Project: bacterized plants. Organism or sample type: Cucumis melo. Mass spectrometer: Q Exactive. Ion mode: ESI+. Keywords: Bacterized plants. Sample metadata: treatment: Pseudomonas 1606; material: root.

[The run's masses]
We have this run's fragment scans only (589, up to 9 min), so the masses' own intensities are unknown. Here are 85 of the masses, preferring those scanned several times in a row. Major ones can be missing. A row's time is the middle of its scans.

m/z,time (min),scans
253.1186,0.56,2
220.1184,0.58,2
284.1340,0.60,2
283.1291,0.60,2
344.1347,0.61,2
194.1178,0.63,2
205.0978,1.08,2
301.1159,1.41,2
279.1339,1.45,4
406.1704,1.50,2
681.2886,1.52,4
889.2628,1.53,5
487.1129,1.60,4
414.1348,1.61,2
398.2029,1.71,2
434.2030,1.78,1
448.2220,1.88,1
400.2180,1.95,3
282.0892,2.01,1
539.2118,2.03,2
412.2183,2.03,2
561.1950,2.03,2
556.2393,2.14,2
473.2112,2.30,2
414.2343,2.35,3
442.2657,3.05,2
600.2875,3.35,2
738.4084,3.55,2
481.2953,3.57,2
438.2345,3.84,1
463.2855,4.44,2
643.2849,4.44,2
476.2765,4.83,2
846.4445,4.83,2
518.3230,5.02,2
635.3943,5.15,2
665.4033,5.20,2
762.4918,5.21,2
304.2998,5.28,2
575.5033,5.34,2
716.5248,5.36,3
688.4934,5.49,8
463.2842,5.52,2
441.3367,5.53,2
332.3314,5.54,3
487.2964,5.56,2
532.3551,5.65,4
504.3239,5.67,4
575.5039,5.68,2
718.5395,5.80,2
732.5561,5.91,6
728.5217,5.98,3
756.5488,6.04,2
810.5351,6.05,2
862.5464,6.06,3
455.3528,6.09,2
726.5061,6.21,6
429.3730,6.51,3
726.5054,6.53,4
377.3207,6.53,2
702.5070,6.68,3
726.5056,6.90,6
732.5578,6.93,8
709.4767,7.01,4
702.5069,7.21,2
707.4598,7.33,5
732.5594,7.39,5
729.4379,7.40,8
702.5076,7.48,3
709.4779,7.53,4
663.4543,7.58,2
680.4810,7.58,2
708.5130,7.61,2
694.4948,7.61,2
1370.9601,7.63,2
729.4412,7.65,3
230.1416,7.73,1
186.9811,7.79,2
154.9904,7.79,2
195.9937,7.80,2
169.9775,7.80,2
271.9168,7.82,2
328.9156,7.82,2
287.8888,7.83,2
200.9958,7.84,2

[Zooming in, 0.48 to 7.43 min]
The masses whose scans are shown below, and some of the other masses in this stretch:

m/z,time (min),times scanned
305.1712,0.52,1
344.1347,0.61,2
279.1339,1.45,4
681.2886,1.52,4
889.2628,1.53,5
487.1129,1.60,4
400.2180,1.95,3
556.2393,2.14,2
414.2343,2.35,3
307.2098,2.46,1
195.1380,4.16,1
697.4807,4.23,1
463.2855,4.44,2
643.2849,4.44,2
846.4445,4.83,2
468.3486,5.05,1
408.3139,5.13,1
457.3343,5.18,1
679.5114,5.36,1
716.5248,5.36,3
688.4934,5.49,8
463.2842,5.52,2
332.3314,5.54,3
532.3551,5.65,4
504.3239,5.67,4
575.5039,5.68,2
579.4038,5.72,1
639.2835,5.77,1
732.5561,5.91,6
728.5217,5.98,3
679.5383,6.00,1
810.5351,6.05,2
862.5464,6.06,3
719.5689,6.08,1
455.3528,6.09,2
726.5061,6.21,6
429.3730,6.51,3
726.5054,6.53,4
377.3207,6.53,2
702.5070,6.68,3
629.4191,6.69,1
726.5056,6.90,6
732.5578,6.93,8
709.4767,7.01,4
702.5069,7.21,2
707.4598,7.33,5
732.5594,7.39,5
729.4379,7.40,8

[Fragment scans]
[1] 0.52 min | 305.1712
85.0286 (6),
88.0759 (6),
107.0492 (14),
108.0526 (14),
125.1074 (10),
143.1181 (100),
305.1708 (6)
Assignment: Best ion formula, uncertain: C13H25N2O6+. Estimated probability 0.64.
Assigned peaks:
  85.0286 C4H5O2+
  88.0759 C4H10NO+
  107.0492 C7H7O+
  125.1074 C7H13N2+
  143.1181 C7H15N2O+
  305.1708 precursor

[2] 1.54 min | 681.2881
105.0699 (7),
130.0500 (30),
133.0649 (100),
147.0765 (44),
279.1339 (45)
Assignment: Tentative formulas, best first: C32H45N2O14+, score 0.22. Small ions: 147.0765 C5H11N2O3+, 130.0500 C5H8NO3+, 105.0699 C8H9+.

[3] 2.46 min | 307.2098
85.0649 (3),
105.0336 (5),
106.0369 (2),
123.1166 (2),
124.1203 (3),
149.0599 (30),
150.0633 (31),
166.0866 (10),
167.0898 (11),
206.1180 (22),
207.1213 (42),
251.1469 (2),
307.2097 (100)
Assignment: Best ion formula, uncertain: C18H28NO3+. The selected precursor is its M+1 isotope peak.

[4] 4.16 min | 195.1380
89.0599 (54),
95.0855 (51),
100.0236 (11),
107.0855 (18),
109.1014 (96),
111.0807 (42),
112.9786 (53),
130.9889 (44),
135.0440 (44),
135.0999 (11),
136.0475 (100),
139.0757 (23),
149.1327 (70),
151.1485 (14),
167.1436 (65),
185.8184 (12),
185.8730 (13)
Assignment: The ion is C12H19O2+. Estimated probability 1.00.
Assigned peaks:
  95.0855 C7H11+
  107.0855 C8H11+ (loss of C4H8O2)
  109.1014 C8H13+ (loss of C4H6O2)
  111.0807 C7H11O+ (loss of C5H8O)
  139.0757 C8H11O2+ (loss of C4H8)
  149.1327 C11H17+ (loss of CH2O2)
  151.1485 C11H19+ (loss of CO2)
  167.1436 C11H19O+ (loss of CO)

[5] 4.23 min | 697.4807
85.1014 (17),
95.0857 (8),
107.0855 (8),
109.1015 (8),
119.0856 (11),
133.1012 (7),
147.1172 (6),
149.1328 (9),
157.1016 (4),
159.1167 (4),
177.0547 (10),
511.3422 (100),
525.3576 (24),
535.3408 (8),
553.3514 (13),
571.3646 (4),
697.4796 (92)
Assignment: Small ions: 149.1328 C11H17+, 147.1172 C11H15+, 133.1012 C10H13+, 119.0856 C9H11+, 109.1015 C8H13+, 107.0855 C8H11+, 95.0857 C7H11+, 85.1014 C6H13+.

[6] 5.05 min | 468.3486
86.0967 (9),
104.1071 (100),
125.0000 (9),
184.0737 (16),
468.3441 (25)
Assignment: Small ions: 104.1071 C5H14NO+, 86.0967 C5H12N+.

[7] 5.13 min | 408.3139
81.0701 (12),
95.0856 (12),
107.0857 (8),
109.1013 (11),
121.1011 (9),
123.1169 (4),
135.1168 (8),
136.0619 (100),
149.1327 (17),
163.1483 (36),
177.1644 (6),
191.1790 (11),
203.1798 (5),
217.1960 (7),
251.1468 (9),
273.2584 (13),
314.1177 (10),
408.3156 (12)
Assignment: Likely formula C25H37N5 ([M+H]+, ion C25H38N5+). Estimated probability 0.87.
Assigned peaks:
  81.0701 C6H9+
  95.0856 C7H11+
  107.0857 C8H11+
  109.1013 C8H13+
  121.1011 C9H13+
  123.1169 C9H15+
  135.1168 C10H15+
  136.0619 C5H6N5+
  149.1327 C11H17+
  163.1483 C12H19+
  177.1644 C13H21+
  191.1790 C14H23+
  203.1798 C15H23+
  217.1960 C16H25+
  273.2584 C20H33+
  408.3156 precursor
Structure candidates for C25H37N5 [M+H]+, most likely first:
  C=C1CCC2C(C)(C)CCCC2(C)C1CCC(C)=CCn1cnc2ncnc(N)c21 (in silico) 0.07
  CC(C)=CCCC(C)=CCCC(C)=CCCC(C)=CCn1cnc2ncnc(N)c21 0.05
  CC(=CCn1cnc2ncnc(N)c21)CCC1(C)C(C)CCC2(C)C(C)=CCCC21 (in silico) 0.04
  CC(=CCn1cnc2ncnc(N)c21)CCC1(C)C2=CCCC(C)(C)C2CCC1C (in silico) 0.03
  not listed 0.81

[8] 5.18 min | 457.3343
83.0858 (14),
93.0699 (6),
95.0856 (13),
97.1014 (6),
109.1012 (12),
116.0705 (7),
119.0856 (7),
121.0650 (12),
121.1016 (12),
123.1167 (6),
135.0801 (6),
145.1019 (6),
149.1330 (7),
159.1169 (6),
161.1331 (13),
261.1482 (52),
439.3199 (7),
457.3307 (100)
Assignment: Best ion formula, uncertain: C29H45O4+. A better scan would help confirm this. Estimated probability 0.71.
Assigned peaks:
  83.0858 C6H11+
  93.0699 C7H9+
  95.0856 C7H11+
  97.1014 C7H13+
  109.1012 C8H13+
  119.0856 C9H11+
  121.0650 C8H9O+
  121.1016 C9H13+
  123.1167 C9H15+
  135.0801 C9H11O+
  145.1019 C11H13+
  149.1330 C11H17+
  159.1169 C12H15+
  161.1331 C12H17+
  261.1482 C16H21O3+
  439.3199 C29H43O3+ (loss of H2O)
  457.3307 precursor

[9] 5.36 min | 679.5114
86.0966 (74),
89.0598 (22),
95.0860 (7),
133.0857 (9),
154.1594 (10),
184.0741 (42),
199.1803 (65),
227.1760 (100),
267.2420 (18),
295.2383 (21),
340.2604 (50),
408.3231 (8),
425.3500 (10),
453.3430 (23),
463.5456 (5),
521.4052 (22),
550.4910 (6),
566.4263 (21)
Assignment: Possibly a dimer of the ion at 340.2604. Tentative formulas, best first: C35H71N2O10+, score 0.28. Small ions: 154.1594 C10H20N+, 95.0860 C7H11+, 89.0598 C4H9O2+, 86.0966 C5H12N+.

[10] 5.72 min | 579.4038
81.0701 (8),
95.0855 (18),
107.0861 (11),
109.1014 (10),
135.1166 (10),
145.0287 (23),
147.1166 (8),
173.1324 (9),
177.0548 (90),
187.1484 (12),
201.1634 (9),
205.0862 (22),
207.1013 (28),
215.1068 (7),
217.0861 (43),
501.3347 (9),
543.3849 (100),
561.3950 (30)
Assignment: Best ion formula, uncertain: C37H55O5+. Estimated probability 0.59.
Assigned peaks:
  81.0701 C6H9+
  95.0855 C7H11+
  107.0861 C8H11+
  109.1014 C8H13+
  135.1166 C10H15+
  145.0287 C9H5O2+
  147.1166 C11H15+
  173.1324 C13H17+
  177.0548 C10H9O3+
  187.1484 C14H19+
  201.1634 C15H21+
  205.0862 C12H13O3+
  207.1013 C12H15O3+
  215.1068 C14H15O2+
  217.0861 C13H13O3+
  501.3347 C34H45O3+
  543.3849 C37H51O3+ (loss of 2 H2O)
  561.3950 C37H53O4+ (loss of H2O)
Structure candidates for C37H54O5 [M+H]+, most likely first:
  Guanahanolide A, C=C(C)C1CC(O)C2(C)CCCC3C2C1CC(C)C3(C)CCC(C)=CC(O)C1CCC(=O)c2c(OC)cc(OC)cc21 0.10
  not listed 0.90

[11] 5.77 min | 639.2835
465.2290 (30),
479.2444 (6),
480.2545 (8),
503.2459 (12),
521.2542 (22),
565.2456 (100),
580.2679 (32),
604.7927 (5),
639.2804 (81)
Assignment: Best ion formula, uncertain: C36H39N4O7+. Estimated probability 0.61.
Assigned peaks:
  480.2545 C32H34NO3+
  565.2456 C33H33N4O5+ (loss of C3H6O2)
  639.2804 precursor

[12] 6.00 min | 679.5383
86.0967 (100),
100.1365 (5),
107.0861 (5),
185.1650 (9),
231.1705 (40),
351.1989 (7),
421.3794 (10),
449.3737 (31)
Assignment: Best ion formula, uncertain: C38H71N4O6+. Estimated probability 0.80.
Assigned peaks:
  86.0967 C5H12N+
  107.0861 C8H11+
  185.1650 C10H21N2O+
  231.1705 C11H23N2O3+
  421.3794 C26H49N2O2+
  449.3737 C27H49N2O3+

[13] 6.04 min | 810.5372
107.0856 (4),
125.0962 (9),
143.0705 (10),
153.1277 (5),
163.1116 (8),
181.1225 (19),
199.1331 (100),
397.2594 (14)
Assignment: Tentatively CCC1CC2CCC(O2)C(C)C(=O)OC(C(C)C)CC2CCC(O2)C(C)C(=O)OC(CC)CC2CCC(O2)C(C)C(=O)OC(C)CC2CCC(O2)C(C)C(=O)O1 or a related isomer (C44H72O12, [M+NH4]+). Estimated probability 0.53.
Assigned peaks:
  107.0856 C8H11+
  125.0962 C8H13O+
  143.0705 C7H11O3+
  153.1277 C10H17O+
  163.1116 C11H15O+
  181.1225 C11H17O2+
  199.1331 C11H19O3+
  397.2594 C22H37O6+

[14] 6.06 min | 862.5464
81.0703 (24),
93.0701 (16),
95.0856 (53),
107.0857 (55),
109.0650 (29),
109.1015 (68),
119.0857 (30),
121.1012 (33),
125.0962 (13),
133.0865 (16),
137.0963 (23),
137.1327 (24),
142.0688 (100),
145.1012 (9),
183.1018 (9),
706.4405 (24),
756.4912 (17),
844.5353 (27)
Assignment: Neutral losses: H2O to 844.5353. Small ions: 145.1012 C11H13+, 137.1327 C10H17+, 137.0963 C9H13O+, 133.0865 C6H13O3+, 121.1012 C9H13+, 119.0857 C9H11+, 109.1015 C8H13+, 109.0650 C7H9O+, 107.0857 C8H11+, 95.0856 C7H11+, 93.0701 C7H9+, 81.0703 C6H9+.

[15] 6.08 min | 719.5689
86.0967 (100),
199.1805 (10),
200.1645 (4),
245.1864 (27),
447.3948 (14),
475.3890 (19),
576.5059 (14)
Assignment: Tentative formulas, best first: C39H80N2O7P+, score 0.20. Small ions: 86.0967 C5H12N+.

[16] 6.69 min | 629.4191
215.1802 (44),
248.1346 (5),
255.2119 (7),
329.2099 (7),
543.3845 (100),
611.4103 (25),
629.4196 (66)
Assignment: Best ion formula, uncertain: C41H57O5+. A better scan would help confirm this. Estimated probability 0.81.
Assigned peaks:
  215.1802 C16H23+
  255.2119 C19H27+
  329.2099 C21H29O3+
  543.3845 C37H51O3+ (loss of C4H6O2)
  611.4103 C41H55O4+ (loss of H2O)
  629.4196 precursor
Structure candidates for C41H56O5 [M+H]+, most likely first:
  CC1(C)CCCC2(C)C3CC(=O)C45CC(CC6CC7=C(C8CC9C(C)(C=O)CCCC9(C)CC8CC7=O)C4O6)OC=C5C3CCC12 (in silico) 0.08
  CC1(C)CCCC2(C)CC3CC(=O)C4=C(C3CC12)C1OC(C4)CC2CC13C(=O)CC1C(CCC4C(C)(C)CCC(=O)C14C)C3=CO2 (in silico) 0.03
  not listed 0.89

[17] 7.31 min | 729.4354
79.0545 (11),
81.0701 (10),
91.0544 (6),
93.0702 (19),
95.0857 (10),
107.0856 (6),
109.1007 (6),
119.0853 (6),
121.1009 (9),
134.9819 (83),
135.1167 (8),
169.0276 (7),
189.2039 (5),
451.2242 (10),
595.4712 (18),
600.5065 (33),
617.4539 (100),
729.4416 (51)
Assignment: Small ions: 135.1167 C10H15+, 121.1009 C9H13+, 119.0853 C9H11+, 109.1007 C8H13+, 107.0856 C8H11+, 95.0857 C7H11+, 93.0702 C7H9+, 91.0544 C7H7+, 81.0701 C6H9+, 79.0545 C6H7+.

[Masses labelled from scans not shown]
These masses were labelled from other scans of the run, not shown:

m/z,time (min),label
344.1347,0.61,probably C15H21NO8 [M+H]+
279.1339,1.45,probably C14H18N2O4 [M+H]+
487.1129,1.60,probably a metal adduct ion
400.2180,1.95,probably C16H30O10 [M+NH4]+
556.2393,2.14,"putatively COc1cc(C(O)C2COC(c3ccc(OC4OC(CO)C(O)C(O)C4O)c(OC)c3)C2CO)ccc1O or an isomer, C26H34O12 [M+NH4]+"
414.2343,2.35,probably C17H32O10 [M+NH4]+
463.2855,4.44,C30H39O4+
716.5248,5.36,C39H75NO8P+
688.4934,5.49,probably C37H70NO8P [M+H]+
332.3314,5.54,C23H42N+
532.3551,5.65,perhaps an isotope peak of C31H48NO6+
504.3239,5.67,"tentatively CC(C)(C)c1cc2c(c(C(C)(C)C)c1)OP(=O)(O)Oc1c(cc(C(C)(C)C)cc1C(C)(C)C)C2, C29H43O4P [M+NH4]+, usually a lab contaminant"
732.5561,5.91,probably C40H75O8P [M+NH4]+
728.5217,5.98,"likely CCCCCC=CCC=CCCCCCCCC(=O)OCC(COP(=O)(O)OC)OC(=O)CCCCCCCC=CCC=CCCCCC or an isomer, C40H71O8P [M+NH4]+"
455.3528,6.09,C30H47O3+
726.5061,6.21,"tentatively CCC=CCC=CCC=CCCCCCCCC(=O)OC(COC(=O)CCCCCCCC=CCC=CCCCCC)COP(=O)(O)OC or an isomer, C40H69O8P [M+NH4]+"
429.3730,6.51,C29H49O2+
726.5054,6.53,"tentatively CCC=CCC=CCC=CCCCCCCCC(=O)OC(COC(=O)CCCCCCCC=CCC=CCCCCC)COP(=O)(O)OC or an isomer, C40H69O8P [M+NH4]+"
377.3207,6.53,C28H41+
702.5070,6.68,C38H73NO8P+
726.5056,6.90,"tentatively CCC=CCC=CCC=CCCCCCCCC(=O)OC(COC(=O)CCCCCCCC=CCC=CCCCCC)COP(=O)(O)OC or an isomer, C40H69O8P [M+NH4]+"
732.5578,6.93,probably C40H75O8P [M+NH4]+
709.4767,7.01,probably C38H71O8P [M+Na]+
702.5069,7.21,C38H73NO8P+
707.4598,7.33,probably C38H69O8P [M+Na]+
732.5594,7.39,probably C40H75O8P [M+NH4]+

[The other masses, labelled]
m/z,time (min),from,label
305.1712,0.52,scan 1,tentatively C13H25N2O6+
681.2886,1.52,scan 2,not assigned
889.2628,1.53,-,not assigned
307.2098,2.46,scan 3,perhaps an isotope peak of C18H28NO3+
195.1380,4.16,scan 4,C12H19O2+
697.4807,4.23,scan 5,not assigned
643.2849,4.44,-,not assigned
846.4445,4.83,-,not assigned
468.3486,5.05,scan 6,not assigned
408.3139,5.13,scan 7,probably C25H37N5 [M+H]+
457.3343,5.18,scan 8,tentatively C29H45O4+
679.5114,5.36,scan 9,not assigned
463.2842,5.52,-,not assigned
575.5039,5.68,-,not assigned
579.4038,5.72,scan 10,tentatively C37H55O5+
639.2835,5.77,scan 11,tentatively C36H39N4O7+
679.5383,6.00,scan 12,tentatively C38H71N4O6+
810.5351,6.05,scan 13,"tentatively CCC1CC2CCC(O2)C(C)C(=O)OC(C(C)C)CC2CCC(O2)C(C)C(=O)OC(CC)CC2CCC(O2)C(C)C(=O)OC(C)CC2CCC(O2)C(C)C(=O)O1 or an isomer, C44H72O12 [M+NH4]+"
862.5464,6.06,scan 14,not assigned
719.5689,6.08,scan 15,not assigned
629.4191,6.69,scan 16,tentatively C41H57O5+
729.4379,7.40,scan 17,not assigned